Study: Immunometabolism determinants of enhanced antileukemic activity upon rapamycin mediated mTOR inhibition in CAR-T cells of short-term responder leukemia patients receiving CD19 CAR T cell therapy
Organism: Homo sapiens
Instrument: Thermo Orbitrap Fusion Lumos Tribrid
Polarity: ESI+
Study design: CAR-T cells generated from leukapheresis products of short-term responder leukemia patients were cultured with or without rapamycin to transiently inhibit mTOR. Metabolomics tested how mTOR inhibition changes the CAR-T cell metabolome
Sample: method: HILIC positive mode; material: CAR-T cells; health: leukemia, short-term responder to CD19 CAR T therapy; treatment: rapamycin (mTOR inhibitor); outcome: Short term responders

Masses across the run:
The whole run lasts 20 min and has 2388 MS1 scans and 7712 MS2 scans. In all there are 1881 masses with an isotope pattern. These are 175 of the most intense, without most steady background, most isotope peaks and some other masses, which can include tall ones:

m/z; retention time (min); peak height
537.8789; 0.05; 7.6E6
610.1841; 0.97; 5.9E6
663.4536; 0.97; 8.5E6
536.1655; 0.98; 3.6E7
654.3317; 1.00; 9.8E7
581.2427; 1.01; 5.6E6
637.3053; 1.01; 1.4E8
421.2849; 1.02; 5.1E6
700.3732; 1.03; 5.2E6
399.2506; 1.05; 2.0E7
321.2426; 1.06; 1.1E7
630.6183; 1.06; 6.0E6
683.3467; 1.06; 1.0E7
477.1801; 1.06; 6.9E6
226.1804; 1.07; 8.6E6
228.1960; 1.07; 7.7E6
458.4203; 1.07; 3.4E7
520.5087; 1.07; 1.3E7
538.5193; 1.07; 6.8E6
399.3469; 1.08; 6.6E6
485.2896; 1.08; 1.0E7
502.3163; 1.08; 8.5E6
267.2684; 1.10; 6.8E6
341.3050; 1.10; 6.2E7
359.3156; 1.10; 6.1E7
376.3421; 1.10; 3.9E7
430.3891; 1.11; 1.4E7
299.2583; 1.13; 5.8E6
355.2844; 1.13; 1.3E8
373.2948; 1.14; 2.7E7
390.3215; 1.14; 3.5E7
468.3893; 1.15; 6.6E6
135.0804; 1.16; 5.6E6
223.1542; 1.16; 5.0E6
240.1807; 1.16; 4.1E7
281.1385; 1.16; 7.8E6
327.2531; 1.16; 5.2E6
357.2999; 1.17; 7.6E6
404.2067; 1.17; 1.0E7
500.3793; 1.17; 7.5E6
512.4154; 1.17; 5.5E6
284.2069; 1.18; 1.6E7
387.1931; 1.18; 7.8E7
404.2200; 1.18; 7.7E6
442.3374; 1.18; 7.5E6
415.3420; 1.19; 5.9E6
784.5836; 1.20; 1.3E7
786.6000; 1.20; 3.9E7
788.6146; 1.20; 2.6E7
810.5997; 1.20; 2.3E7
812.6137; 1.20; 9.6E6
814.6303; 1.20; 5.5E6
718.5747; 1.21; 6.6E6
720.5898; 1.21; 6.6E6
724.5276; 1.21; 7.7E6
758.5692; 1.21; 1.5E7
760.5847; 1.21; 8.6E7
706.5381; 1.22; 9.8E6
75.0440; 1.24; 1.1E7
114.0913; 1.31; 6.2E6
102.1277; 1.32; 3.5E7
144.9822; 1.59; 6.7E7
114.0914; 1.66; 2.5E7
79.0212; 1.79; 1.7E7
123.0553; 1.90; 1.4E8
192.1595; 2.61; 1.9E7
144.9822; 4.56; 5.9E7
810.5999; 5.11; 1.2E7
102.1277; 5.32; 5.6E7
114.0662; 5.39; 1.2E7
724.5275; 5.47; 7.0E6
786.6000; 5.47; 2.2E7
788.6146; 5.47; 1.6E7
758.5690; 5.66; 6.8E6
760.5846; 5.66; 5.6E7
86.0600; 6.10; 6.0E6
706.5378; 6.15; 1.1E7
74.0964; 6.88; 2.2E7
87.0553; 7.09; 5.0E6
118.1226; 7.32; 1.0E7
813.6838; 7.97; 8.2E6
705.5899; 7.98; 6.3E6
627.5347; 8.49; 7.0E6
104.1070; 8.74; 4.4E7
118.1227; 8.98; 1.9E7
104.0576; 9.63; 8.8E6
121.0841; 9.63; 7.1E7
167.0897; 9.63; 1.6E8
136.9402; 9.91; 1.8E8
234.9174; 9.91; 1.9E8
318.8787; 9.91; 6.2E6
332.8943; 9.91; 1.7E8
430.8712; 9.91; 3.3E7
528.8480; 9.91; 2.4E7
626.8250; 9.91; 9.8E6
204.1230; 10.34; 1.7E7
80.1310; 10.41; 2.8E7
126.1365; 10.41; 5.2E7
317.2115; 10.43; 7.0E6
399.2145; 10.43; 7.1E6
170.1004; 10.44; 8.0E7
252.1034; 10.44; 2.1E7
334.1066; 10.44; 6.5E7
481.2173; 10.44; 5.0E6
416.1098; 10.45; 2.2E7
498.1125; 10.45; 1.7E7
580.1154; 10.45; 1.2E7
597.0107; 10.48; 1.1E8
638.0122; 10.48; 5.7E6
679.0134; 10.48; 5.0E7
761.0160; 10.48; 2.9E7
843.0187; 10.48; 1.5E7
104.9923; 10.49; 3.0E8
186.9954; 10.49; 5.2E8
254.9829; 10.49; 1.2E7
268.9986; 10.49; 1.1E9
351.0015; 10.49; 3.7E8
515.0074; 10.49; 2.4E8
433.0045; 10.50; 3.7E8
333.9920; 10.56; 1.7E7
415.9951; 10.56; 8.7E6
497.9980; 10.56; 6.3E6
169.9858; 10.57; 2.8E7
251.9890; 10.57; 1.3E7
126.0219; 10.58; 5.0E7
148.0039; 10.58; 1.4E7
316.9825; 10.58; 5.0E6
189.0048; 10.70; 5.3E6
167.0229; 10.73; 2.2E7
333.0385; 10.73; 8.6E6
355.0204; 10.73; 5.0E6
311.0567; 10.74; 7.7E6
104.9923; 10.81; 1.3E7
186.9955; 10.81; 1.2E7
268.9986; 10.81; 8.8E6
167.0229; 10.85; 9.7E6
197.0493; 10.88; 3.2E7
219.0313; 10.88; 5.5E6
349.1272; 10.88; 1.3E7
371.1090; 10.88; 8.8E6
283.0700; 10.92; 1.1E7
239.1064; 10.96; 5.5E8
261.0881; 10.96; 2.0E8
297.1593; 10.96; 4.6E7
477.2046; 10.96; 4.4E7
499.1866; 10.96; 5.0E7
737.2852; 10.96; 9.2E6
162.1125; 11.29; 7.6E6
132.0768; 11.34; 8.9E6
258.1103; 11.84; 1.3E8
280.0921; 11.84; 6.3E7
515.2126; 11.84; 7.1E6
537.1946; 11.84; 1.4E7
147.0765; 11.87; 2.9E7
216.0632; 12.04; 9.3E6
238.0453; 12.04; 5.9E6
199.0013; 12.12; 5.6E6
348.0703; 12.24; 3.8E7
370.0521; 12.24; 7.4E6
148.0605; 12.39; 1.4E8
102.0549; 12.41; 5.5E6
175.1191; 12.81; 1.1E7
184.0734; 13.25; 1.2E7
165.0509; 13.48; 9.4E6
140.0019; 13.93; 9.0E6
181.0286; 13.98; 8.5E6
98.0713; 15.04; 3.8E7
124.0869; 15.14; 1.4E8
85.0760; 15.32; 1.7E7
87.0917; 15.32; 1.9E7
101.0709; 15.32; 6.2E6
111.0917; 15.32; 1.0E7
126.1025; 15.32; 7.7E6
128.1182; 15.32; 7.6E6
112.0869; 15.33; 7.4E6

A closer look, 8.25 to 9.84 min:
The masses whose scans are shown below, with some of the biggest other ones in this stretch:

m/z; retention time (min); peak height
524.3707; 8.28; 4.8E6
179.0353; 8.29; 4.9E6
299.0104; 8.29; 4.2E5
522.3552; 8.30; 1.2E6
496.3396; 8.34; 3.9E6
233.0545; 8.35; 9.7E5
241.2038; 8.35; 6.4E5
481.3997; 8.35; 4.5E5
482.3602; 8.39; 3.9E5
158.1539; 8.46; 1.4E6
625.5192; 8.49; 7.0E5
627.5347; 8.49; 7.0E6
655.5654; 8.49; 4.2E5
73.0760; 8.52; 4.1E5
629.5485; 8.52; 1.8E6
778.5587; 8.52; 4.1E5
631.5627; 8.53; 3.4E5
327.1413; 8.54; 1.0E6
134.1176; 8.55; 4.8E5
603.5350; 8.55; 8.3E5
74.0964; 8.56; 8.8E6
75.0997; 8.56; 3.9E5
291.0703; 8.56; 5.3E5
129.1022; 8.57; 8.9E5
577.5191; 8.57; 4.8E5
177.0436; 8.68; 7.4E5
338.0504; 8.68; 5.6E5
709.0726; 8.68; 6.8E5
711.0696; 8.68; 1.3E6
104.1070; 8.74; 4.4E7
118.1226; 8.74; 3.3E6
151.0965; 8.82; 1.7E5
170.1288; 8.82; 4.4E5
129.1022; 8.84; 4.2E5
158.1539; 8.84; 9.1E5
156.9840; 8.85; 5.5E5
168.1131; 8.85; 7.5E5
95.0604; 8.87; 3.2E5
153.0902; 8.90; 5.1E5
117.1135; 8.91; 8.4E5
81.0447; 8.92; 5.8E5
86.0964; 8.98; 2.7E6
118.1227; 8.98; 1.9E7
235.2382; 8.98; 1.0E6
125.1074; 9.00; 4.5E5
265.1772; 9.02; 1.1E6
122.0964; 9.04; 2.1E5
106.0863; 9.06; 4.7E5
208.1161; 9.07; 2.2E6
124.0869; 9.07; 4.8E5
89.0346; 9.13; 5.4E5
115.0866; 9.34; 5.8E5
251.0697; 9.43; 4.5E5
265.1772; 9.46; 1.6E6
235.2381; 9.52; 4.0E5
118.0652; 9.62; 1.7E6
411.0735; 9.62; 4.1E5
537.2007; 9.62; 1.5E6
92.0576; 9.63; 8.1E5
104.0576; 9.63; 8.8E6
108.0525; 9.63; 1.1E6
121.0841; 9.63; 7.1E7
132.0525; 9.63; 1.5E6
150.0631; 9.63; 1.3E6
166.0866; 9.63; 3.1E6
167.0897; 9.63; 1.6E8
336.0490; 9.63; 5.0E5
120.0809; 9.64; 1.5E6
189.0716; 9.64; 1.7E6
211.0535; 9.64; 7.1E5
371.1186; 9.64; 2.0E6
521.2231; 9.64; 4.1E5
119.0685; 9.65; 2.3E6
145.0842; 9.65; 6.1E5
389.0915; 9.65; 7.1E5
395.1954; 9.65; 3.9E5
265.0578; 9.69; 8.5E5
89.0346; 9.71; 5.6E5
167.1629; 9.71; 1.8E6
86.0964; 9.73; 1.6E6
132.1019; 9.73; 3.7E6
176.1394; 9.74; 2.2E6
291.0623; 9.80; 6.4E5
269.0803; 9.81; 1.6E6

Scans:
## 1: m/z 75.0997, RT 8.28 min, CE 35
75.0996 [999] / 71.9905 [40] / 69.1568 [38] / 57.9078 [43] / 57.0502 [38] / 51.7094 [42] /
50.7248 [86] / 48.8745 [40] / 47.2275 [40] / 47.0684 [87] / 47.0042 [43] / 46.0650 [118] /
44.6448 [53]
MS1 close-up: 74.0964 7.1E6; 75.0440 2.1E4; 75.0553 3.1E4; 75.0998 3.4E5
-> Ion formula C4H12N+; adduct and structure open. What was isolated is the M+1 isotope of that ion.

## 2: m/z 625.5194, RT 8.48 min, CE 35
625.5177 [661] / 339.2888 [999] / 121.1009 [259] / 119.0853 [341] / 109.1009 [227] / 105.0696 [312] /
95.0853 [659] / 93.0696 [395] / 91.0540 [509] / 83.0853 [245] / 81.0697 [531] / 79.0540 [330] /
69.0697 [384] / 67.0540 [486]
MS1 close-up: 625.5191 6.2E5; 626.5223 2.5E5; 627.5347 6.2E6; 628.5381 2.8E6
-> C41H69O4+; most likely C41H70O5 as [M+H-H2O]+. No structure assigned.
Assigned peaks:
  67.0540: C5H7+
  69.0697: C5H9+
  79.0540: C6H7+
  81.0697: C6H9+
  83.0853: C6H11+
  91.0540: C7H7+
  93.0696: C7H9+
  95.0853: C7H11+
  105.0696: C8H9+
  109.1009: C8H13+
  119.0853: C9H11+
  121.1009: C9H13+
  339.2888: C21H39O3+
  625.5177: C41H69O4+ precursor

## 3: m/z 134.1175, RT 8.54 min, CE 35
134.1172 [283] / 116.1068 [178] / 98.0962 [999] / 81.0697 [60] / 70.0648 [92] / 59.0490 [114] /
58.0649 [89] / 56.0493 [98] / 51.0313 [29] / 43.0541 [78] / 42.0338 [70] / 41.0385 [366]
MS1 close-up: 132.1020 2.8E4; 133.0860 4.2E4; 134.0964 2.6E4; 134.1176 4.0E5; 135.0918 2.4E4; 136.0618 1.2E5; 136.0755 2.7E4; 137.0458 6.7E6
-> C6H15NO2, seen as [M+H]+. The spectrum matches Diisopropanolamine, CC(O)CNCC(C)O (MSI level 2).
Assigned peaks:
  41.0385: C3H5+
  42.0338: C2H4N+
  43.0541: C3H7+ loss of C3H9NO2
  56.0493: C3H6N+
  58.0649: C3H8N+ loss of C3H8O2
  59.0490: C3H7O+ loss of C3H9NO
  70.0648: C4H8N+
  81.0697: C6H9+ loss of 2 H2O + NH3
  98.0962: C6H12N+ loss of 2 H2O
  116.1068: C6H14NO+ loss of H2O
  134.1172: C6H16NO2+ precursor

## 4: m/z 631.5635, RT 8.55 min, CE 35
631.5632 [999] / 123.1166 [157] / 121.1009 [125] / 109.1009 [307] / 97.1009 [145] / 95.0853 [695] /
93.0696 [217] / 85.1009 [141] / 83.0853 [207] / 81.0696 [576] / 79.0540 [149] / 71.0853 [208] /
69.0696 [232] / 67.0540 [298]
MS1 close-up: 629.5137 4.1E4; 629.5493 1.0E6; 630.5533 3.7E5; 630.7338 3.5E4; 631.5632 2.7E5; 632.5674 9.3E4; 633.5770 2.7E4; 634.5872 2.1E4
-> Tentative composition C41H75O4+.
Assigned peaks:
  67.0540: C5H7+
  69.0696: C5H9+
  71.0853: C5H11+
  79.0540: C6H7+
  81.0696: C6H9+
  83.0853: C6H11+
  85.1009: C6H13+
  93.0696: C7H9+
  95.0853: C7H11+
  97.1009: C7H13+
  109.1009: C8H13+
  121.1009: C9H13+
  123.1166: C9H15+
  631.5632: C41H75O4+ precursor

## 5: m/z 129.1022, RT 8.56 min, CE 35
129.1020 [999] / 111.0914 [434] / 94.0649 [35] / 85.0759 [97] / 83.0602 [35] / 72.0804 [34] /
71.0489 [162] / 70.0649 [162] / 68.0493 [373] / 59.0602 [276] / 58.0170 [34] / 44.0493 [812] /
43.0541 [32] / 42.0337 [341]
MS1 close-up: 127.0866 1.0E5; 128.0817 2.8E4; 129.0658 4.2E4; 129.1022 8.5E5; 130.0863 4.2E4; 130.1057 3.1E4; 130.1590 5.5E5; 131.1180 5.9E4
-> C6H13N2O+; most likely C6H12N2O as [M+H]+. No structure assigned.
Assigned peaks:
  42.0337: C2H4N+ loss of C4H9NO
  44.0493: C2H6N+ loss of C4H7NO
  59.0602: C2H7N2+ loss of C4H6O
  68.0493: C4H6N+ loss of C2H7NO
  70.0649: C4H8N+ loss of C2H5NO
  71.0489: C4H7O+ loss of C2H6N2
  72.0804: C4H10N+ loss of C2H3NO
  83.0602: C4H7N2+ loss of C2H6O
  85.0759: C4H9N2+ loss of C2H4O
  94.0649: C6H8N+ loss of H2O + NH3
  111.0914: C6H11N2+ loss of H2O
  129.1020: C6H13N2O+ precursor
Candidates for C6H12N2O [M+H]+, with the chance of each:
  CC1=NC(C)CC(O)N1 (in silico) (0.10)
  N-ethenyl-2-hydroxy-N'-methylpropanimidamide, C=CNC(=NC)C(C)O (0.04)
  not listed (0.86)

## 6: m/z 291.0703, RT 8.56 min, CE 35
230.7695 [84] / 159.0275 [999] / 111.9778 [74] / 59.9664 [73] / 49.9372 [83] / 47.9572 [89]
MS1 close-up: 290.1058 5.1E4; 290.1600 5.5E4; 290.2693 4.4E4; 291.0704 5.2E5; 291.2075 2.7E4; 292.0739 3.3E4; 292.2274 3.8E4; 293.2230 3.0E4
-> Ion formula C10H12N4NaO5+; adduct and structure open. This ion alone may not settle the call.
Assigned peaks:
  159.0275: C5H4N4NaO+

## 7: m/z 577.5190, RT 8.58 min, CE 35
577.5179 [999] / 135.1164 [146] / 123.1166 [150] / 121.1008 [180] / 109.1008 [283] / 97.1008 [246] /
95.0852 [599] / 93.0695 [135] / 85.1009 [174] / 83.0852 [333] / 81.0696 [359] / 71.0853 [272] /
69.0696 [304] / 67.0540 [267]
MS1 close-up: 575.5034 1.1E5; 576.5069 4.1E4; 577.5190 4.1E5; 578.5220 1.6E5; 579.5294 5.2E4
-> Tentative composition C37H69O4+.
Assigned peaks:
  67.0540: C5H7+
  69.0696: C5H9+
  71.0853: C5H11+
  81.0696: C6H9+
  83.0852: C6H11+
  85.1009: C6H13+
  93.0695: C7H9+
  95.0852: C7H11+
  97.1008: C7H13+
  109.1008: C8H13+
  121.1008: C9H13+
  123.1166: C9H15+
  135.1164: C10H15+
  577.5179: C37H69O4+ precursor

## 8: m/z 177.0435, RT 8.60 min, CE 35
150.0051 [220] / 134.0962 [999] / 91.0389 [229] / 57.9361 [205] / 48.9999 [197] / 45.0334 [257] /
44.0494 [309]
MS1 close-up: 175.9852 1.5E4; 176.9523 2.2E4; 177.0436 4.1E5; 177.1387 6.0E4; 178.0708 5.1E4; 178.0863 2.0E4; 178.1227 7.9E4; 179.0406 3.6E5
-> Small ions: 45.0334 C2H5O+, 44.0494 C2H6N+.

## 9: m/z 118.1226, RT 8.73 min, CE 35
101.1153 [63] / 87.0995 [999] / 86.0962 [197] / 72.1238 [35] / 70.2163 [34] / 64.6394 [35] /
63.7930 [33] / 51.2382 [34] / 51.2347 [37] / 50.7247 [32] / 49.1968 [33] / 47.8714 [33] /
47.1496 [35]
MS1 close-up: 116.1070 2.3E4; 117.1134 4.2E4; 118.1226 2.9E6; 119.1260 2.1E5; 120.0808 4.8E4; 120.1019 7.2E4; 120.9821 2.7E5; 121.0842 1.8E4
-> Tentative composition C6H16NO+. Some main peaks are unassigned, so the spectrum may be mixed.

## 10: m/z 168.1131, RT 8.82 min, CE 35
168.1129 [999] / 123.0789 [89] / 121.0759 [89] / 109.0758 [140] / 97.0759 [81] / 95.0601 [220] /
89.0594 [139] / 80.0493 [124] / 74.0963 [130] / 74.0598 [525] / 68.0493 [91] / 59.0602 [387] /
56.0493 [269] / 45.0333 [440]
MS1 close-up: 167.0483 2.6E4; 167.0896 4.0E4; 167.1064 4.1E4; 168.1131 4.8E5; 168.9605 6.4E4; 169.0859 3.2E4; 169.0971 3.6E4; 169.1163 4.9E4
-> Ion formula C8H14N3O+; adduct and structure open.
Assigned peaks:
  45.0333: C2H5O+
  56.0493: C3H6N+
  59.0602: C2H7N2+
  68.0493: C4H6N+
  74.0598: C3H8NO+ loss of C5H6N2
  74.0963: C4H12N+ loss of C4H2N2O
  80.0493: C5H6N+ loss of C3H8N2O
  95.0601: C5H7N2+ loss of C3H7NO
  97.0759: C5H9N2+ loss of C3H5NO
  109.0758: C6H9N2+ loss of C2H5NO
  121.0759: C7H9N2+ loss of CH5NO
  123.0789: C6H9N3+•
  168.1129: C8H14N3O+ precursor

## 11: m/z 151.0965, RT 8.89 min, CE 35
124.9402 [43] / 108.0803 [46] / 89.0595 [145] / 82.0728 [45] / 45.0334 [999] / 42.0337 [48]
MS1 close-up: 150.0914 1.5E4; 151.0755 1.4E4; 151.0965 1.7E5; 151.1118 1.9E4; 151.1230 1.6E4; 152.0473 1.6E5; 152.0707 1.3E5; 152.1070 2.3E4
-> [M+H]+ of C6H14O4; a weak lead is Triethylene glycol, OCCOCCOCCO or something close to it. Likely class: Organooxygen compounds.
Assigned peaks:
  45.0334: C2H5O+
  89.0595: C4H9O2+ loss of C2H6O2
Candidates for C6H14O4 [M+H]+, with the chance of each:
  Triethylene glycol, OCCOCCOCCO (0.45)
  not listed (0.55)

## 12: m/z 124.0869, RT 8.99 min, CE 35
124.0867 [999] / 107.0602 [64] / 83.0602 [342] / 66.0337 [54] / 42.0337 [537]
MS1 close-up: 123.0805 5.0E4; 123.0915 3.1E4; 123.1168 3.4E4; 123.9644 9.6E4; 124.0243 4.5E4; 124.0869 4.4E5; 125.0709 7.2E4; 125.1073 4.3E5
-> Ion formula C6H10N3+; adduct and structure open.
Assigned peaks:
  42.0337: C2H4N+ loss of C4H6N2
  66.0337: C4H4N+ loss of C2H6N2
  83.0602: C4H7N2+ loss of C2H3N
  107.0602: C6H7N2+ loss of NH3
  124.0867: C6H10N3+ precursor

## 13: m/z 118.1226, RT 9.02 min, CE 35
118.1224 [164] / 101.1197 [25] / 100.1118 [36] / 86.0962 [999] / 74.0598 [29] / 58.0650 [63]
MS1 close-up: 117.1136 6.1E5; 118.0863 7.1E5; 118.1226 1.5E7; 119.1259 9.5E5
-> Ion formula C6H16NO+; adduct and structure open.
Assigned peaks:
  58.0650: C3H8N+ loss of C3H8O
  86.0962: C5H12N+ loss of CH4O
  118.1224: C6H16NO+ precursor

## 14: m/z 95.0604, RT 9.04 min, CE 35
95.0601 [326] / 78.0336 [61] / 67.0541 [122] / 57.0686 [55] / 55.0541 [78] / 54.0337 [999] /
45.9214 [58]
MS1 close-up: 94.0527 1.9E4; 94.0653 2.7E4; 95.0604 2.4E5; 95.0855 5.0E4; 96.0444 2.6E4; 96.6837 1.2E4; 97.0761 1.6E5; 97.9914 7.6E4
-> Ion formula C5H7N2+; adduct and structure open.
Assigned peaks:
  54.0337: C3H4N+ loss of C2H3N
  55.0541: C4H7+ loss of CN2
  78.0336: C5H4N+ loss of NH3
  95.0601: C5H7N2+ precursor

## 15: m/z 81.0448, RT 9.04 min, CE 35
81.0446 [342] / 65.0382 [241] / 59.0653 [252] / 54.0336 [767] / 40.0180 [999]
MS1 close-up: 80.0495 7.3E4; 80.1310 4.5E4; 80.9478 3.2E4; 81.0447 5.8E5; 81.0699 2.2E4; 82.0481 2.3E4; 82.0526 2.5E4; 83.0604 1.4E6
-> Ion formula C4H5N2+; adduct and structure open.
Assigned peaks:
  40.0180: C2H2N+ loss of C2H3N
  54.0336: C3H4N+ loss of HCN
  81.0446: C4H5N2+ precursor

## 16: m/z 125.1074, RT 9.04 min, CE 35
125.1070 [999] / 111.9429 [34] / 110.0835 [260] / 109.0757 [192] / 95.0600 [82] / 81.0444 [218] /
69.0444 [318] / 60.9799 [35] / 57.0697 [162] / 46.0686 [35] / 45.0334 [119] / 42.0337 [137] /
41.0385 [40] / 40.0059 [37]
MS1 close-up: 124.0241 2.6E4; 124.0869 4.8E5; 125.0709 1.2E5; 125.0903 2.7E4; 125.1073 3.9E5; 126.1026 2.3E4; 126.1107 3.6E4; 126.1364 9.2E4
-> Ion formula C7H13N2+; adduct and structure open.
Assigned peaks:
  41.0385: C3H5+ loss of C4H8N2
  42.0337: C2H4N+ loss of C5H9N
  57.0697: C4H9+ loss of C3H4N2
  69.0444: C3H5N2+ loss of C4H8
  81.0444: C4H5N2+ loss of C3H8
  95.0600: C5H7N2+ loss of C2H6
  109.0757: C6H9N2+ loss of CH4
  125.1070: C7H13N2+ precursor

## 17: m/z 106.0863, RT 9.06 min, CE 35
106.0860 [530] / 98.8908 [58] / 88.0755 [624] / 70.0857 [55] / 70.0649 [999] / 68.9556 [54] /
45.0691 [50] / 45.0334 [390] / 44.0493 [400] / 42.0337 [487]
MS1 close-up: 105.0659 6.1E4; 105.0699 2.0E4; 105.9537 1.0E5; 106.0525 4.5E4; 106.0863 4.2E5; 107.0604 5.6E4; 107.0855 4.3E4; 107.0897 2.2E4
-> Neutral formula C4H11NO2 ([M+H]+); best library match Diethanolamine, SMILES OCCNCCO.
Assigned peaks:
  42.0337: C2H4N+
  44.0493: C2H6N+ loss of C2H6O2
  45.0334: C2H5O+ loss of C2H7NO
  70.0649: C4H8N+ loss of 2 H2O
  88.0755: C4H10NO+ loss of H2O
  106.0860: C4H12NO2+ precursor

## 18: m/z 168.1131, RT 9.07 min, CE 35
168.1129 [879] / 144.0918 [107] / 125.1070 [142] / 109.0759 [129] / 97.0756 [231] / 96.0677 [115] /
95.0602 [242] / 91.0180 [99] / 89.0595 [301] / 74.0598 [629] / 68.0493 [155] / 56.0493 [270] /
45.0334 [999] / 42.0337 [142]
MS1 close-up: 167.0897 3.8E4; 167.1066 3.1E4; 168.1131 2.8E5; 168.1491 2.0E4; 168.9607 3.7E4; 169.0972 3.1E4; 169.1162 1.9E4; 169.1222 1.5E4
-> Ion formula C8H14N3O+; adduct and structure open.
Assigned peaks:
  42.0337: C2H4N+
  45.0334: C2H5O+
  56.0493: C3H6N+
  68.0493: C4H6N+
  74.0598: C3H8NO+ loss of C5H6N2
  95.0602: C5H7N2+ loss of C3H7NO
  97.0756: C5H9N2+ loss of C3H5NO
  109.0759: C6H9N2+ loss of C2H5NO
  125.1070: C7H13N2+ loss of HNCO
  168.1129: C8H14N3O+ precursor

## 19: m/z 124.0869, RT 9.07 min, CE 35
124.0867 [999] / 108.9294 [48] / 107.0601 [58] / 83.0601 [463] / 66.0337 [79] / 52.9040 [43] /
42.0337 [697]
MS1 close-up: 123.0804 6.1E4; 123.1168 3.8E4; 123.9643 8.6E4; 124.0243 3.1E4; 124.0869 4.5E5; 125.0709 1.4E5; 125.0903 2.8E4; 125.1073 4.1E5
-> Ion formula C6H10N3+; adduct and structure open.
Assigned peaks:
  42.0337: C2H4N+ loss of C4H6N2
  66.0337: C4H4N+ loss of C2H6N2
  83.0601: C4H7N2+ loss of C2H3N
  107.0601: C6H7N2+ loss of NH3
  124.0867: C6H10N3+ precursor

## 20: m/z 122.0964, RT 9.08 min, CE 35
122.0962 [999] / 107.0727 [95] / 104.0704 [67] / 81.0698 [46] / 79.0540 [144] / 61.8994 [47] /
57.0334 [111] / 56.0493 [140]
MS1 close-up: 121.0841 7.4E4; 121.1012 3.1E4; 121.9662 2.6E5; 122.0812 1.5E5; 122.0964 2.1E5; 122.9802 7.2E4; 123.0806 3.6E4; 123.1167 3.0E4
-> Ion formula C8H12N+; adduct and structure open.
Assigned peaks:
  56.0493: C3H6N+ loss of C5H6
  79.0540: C6H7+ loss of C2H5N
  81.0698: C6H9+ loss of C2H3N
  107.0727: C7H9N+•
  122.0962: C8H12N+ precursor

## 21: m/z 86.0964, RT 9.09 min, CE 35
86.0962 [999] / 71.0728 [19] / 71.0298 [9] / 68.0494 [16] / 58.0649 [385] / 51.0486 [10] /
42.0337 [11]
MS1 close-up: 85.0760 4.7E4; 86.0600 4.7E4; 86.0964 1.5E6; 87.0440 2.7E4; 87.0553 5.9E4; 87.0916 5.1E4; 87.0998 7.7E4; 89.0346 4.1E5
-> Appears at about the same time as scan 13, whose fragments include this mass, so it may be a piece broken off in the ion source. From this scan alone: Ion formula C5H12N+; adduct and structure open.
Assigned peaks:
  58.0649: C3H8N+ loss of C2H4
  86.0962: C5H12N+ precursor

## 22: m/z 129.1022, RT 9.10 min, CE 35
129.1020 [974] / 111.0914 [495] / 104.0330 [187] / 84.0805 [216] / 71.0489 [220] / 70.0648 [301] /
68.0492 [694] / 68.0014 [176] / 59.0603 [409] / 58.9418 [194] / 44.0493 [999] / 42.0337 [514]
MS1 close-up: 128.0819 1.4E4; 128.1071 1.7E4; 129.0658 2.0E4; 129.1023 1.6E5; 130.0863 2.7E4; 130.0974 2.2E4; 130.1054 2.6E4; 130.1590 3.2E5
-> C6H13N2O+; most likely C6H12N2O as [M+H]+. No structure assigned.
Assigned peaks:
  42.0337: C2H4N+ loss of C4H9NO
  44.0493: C2H6N+ loss of C4H7NO
  59.0603: C2H7N2+ loss of C4H6O
  68.0492: C4H6N+ loss of C2H7NO
  70.0648: C4H8N+ loss of C2H5NO
  71.0489: C4H7O+ loss of C2H6N2
  84.0805: C5H10N+ loss of CH3NO
  111.0914: C6H11N2+ loss of H2O
  129.1020: C6H13N2O+ precursor
Candidates for C6H12N2O [M+H]+, with the chance of each:
  CC1=NC(C)CC(O)N1 (in silico) (0.10)
  N-ethenyl-2-hydroxy-N'-methylpropanimidamide, C=CNC(=NC)C(C)O (0.04)
  not listed (0.86)

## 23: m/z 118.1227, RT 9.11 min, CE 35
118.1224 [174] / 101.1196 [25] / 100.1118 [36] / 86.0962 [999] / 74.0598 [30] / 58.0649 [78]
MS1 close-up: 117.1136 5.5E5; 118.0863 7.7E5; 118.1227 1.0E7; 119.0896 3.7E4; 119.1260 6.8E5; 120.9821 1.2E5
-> Ion formula C6H16NO+; adduct and structure open.
Assigned peaks:
  58.0649: C3H8N+ loss of C3H8O
  86.0962: C5H12N+ loss of CH4O
  118.1224: C6H16NO+ precursor

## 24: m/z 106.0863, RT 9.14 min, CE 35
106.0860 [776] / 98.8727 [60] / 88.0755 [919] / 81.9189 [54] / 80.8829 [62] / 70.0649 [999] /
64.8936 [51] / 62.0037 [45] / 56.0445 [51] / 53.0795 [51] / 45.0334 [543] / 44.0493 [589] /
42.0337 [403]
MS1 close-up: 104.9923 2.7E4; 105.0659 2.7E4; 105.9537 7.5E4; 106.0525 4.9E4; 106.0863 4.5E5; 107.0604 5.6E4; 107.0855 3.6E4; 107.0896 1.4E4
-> Putatively Diethanolamine (C4H11NO2, [M+H]+): OCCNCCO. (Organic nitrogen compounds > Organonitrogen compounds).
Assigned peaks:
  42.0337: C2H4N+
  44.0493: C2H6N+ loss of C2H6O2
  45.0334: C2H5O+ loss of C2H7NO
  70.0649: C4H8N+ loss of 2 H2O
  88.0755: C4H10NO+ loss of H2O
  106.0860: C4H12NO2+ precursor

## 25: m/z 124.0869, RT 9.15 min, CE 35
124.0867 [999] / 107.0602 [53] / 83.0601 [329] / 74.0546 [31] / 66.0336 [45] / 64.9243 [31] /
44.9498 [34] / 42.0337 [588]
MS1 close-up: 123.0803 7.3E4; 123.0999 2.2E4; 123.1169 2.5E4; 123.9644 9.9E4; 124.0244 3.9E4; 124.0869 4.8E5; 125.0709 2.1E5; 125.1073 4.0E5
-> Ion formula C6H10N3+; adduct and structure open.
Assigned peaks:
  42.0337: C2H4N+ loss of C4H6N2
  66.0336: C4H4N+ loss of C2H6N2
  83.0601: C4H7N2+ loss of C2H3N
  107.0602: C6H7N2+ loss of NH3
  124.0867: C6H10N3+ precursor

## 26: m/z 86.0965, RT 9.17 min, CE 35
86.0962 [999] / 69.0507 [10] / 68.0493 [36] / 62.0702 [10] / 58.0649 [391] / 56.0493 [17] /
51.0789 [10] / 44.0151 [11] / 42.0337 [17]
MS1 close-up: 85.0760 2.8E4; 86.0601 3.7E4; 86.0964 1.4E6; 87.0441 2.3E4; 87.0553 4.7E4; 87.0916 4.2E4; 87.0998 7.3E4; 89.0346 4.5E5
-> Elutes with scan 13, whose fragments include this mass, so it may be a piece broken off in the ion source. From this scan alone: Ion formula C5H12N+; adduct and structure open.
Assigned peaks:
  42.0337: C2H4N+ loss of C3H8
  56.0493: C3H6N+ loss of C2H6
  58.0649: C3H8N+ loss of C2H4
  86.0962: C5H12N+ precursor

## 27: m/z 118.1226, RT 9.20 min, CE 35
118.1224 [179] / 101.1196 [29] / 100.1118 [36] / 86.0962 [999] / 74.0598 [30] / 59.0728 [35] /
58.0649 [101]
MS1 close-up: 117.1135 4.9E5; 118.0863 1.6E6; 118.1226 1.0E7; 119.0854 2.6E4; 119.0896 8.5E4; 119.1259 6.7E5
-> Ion formula C6H16NO+; adduct and structure open.
Assigned peaks:
  58.0649: C3H8N+ loss of C3H8O
  86.0962: C5H12N+ loss of CH4O
  118.1224: C6H16NO+ precursor

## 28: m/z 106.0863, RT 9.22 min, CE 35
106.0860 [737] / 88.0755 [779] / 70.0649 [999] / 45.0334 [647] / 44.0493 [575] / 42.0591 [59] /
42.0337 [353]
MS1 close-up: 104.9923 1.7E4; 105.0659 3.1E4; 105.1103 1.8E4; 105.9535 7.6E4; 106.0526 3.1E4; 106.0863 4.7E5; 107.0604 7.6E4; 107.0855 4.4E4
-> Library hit: Diethanolamine; C4H11NO2; [M+H]+; OCCNCCO. Belongs to Organic nitrogen compounds > Organonitrogen compounds.
Assigned peaks:
  42.0337: C2H4N+
  44.0493: C2H6N+ loss of C2H6O2
  45.0334: C2H5O+ loss of C2H7NO
  70.0649: C4H8N+ loss of 2 H2O
  88.0755: C4H10NO+ loss of H2O
  106.0860: C4H12NO2+ precursor

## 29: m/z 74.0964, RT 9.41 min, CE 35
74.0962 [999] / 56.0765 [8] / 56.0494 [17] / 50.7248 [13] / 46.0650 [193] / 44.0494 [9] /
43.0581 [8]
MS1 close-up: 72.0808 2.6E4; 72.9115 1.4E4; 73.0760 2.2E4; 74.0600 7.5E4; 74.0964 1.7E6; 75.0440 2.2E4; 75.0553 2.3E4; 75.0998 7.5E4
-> Ion formula C4H12N+; adduct and structure open. Likely class: Organonitrogen compounds. May be an in-source fragment.
Assigned peaks:
  44.0494: C2H6N+ loss of C2H6
  46.0650: C2H8N+ loss of C2H4
  74.0962: C4H12N+ precursor

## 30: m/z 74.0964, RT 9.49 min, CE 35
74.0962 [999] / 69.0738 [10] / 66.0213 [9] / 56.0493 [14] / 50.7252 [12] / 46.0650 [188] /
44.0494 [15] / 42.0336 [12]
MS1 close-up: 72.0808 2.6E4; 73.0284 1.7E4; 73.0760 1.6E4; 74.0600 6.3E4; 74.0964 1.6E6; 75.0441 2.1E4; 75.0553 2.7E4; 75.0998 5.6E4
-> Ion formula C4H12N+; adduct and structure open. Likely class: Organonitrogen compounds. May be an in-source fragment.
Assigned peaks:
  44.0494: C2H6N+ loss of C2H6
  46.0650: C2H8N+ loss of C2H4
  74.0962: C4H12N+ precursor

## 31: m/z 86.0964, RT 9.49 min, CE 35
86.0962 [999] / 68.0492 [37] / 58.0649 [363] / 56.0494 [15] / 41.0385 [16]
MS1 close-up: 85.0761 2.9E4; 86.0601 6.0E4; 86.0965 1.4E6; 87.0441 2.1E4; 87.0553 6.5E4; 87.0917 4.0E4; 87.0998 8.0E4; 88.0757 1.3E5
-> This mass peaks at the same time as that of scan 13, which has this ion among its fragments, so it may be a piece formed before the scan. Without that clue: Ion formula C5H12N+; adduct and structure open.
Assigned peaks:
  41.0385: C3H5+ loss of C2H7N
  56.0494: C3H6N+ loss of C2H6
  58.0649: C3H8N+ loss of C2H4
  86.0962: C5H12N+ precursor

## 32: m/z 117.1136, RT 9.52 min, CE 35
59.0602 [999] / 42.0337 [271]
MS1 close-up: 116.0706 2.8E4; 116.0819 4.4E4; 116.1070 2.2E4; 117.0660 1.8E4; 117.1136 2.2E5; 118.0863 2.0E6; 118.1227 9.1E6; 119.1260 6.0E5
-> Ion formula C4H13N4+; adduct and structure open.
Assigned peaks:
  42.0337: C2H4N+ loss of C2H9N3
  59.0602: C2H7N2+ loss of C2H6N2

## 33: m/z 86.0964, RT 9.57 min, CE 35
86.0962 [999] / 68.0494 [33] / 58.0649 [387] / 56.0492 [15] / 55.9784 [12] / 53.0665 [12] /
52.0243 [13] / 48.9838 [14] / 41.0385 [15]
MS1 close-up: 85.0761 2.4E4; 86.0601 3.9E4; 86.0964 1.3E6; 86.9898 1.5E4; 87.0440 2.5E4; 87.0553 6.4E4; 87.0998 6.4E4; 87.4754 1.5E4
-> This mass peaks at the same time as that of scan 13, which has this ion among its fragments, so it may be a piece broken off in the ion source. From this scan alone: Ion formula C5H12N+; adduct and structure open.
Assigned peaks:
  58.0649: C3H8N+ loss of C2H4
  86.0962: C5H12N+ precursor

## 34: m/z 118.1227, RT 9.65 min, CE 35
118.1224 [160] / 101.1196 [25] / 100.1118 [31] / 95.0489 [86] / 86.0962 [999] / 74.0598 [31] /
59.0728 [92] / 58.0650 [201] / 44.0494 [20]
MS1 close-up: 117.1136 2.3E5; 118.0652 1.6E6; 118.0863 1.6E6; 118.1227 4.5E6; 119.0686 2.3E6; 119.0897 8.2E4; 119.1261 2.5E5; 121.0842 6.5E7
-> Ion formula C6H16NO+; adduct and structure open.
Assigned peaks:
  58.0650: C3H8N+ loss of C3H8O
  86.0962: C5H12N+ loss of CH4O
  118.1224: C6H16NO+ precursor

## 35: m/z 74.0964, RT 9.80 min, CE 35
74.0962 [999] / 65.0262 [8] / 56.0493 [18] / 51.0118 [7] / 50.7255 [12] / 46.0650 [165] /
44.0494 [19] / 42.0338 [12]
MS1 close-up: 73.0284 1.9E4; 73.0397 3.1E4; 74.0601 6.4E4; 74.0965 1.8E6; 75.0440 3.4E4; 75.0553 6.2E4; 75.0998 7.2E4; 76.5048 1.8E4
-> Ion formula C4H12N+; adduct and structure open. Likely class: Organonitrogen compounds. May be an in-source fragment.
Assigned peaks:
  44.0494: C2H6N+ loss of C2H6
  46.0650: C2H8N+ loss of C2H4
  74.0962: C4H12N+ precursor

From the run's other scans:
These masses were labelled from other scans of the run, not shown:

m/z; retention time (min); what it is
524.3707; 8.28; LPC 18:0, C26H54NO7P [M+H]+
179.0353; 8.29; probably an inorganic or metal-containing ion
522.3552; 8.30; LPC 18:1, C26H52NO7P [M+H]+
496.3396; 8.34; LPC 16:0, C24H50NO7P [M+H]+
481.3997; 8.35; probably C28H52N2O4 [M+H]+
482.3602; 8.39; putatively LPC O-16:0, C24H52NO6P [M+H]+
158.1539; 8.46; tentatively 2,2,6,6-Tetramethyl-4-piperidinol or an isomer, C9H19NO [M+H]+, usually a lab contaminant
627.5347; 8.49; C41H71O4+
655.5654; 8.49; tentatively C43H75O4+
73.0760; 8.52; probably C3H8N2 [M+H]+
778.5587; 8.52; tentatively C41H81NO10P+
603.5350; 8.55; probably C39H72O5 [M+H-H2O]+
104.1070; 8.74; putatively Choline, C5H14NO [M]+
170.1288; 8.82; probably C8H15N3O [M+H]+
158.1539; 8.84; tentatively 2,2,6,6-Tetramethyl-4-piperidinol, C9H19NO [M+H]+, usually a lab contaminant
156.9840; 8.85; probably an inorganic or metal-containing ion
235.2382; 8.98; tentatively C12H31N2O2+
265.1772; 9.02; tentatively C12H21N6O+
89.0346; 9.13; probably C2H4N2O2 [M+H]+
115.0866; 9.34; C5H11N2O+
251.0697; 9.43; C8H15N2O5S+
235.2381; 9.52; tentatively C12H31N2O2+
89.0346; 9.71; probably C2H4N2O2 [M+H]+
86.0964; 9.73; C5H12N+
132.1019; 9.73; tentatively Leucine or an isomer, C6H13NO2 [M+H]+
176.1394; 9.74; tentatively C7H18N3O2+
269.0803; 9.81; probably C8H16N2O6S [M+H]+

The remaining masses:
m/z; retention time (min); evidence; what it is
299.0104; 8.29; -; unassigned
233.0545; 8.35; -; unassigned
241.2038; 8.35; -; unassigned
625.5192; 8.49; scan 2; probably C41H70O5 [M+H-H2O]+
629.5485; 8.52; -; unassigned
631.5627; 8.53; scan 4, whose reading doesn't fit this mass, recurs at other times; unassigned (perhaps background, or a peak's tail)
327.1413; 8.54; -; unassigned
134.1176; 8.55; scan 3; putatively Diisopropanolamine, C6H15NO2 [M+H]+, usually a lab contaminant
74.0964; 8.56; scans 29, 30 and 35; C4H12N+
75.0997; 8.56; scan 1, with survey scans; probably an isotope peak of 74.0964
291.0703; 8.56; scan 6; probably C10H12N4NaO5+
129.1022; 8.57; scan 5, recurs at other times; probably C6H12N2O [M+H]+ (perhaps background, or a peak's tail)
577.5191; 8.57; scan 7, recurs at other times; tentatively C37H69O4+ (perhaps background, or a peak's tail)
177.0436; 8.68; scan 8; unassigned
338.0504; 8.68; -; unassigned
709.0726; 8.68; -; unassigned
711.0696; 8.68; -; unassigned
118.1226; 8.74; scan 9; tentatively C6H16NO+ (the spectrum may be mixed)
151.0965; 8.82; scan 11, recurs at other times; tentatively Triethylene glycol or an isomer, C6H14O4 [M+H]+, usually a lab contaminant (perhaps background, or a peak's tail)
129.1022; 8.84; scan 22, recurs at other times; probably C6H12N2O [M+H]+ (perhaps background, or a peak's tail)
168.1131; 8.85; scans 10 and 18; C8H14N3O+
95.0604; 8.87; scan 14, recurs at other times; C5H7N2+ (perhaps background, or a peak's tail)
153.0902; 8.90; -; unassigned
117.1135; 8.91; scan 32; C4H13N4+
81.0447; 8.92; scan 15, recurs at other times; C4H5N2+ (perhaps background, or a peak's tail)
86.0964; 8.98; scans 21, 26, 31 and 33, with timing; C5H12N+, probably an in-source fragment of the molecule that gives 118.1227 (C6H16NO+)
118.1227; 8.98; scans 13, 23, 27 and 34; C6H16NO+
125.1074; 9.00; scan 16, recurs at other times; C7H13N2+ (perhaps background, or a peak's tail)
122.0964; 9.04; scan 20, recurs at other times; C8H12N+ (perhaps background, or a peak's tail)
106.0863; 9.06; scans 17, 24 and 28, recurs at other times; putatively Diethanolamine, C4H11NO2 [M+H]+, usually a lab contaminant (perhaps background, or a peak's tail)
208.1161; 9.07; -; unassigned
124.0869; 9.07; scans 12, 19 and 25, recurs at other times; C6H10N3+ (perhaps background, or a peak's tail)
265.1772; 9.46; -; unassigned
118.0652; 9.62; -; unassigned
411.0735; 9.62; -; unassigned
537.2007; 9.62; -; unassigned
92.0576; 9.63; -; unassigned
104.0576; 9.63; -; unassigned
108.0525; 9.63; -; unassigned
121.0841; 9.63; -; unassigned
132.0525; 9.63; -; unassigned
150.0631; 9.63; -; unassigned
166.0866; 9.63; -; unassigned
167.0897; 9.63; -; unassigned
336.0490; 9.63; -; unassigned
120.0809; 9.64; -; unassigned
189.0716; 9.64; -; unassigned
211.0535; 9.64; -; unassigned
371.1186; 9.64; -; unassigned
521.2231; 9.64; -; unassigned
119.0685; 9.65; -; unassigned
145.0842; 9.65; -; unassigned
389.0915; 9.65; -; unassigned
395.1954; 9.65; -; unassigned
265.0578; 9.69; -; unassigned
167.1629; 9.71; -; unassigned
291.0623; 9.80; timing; probably [M+Na]+ of the molecule that gives 269.0803 (C8H16N2O6S)

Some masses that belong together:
- At 9.81 min, 2 masses probably come from one molecule, C8H16N2O6S: 269.0803 [M+H]+ and 291.0623 [M+Na]+.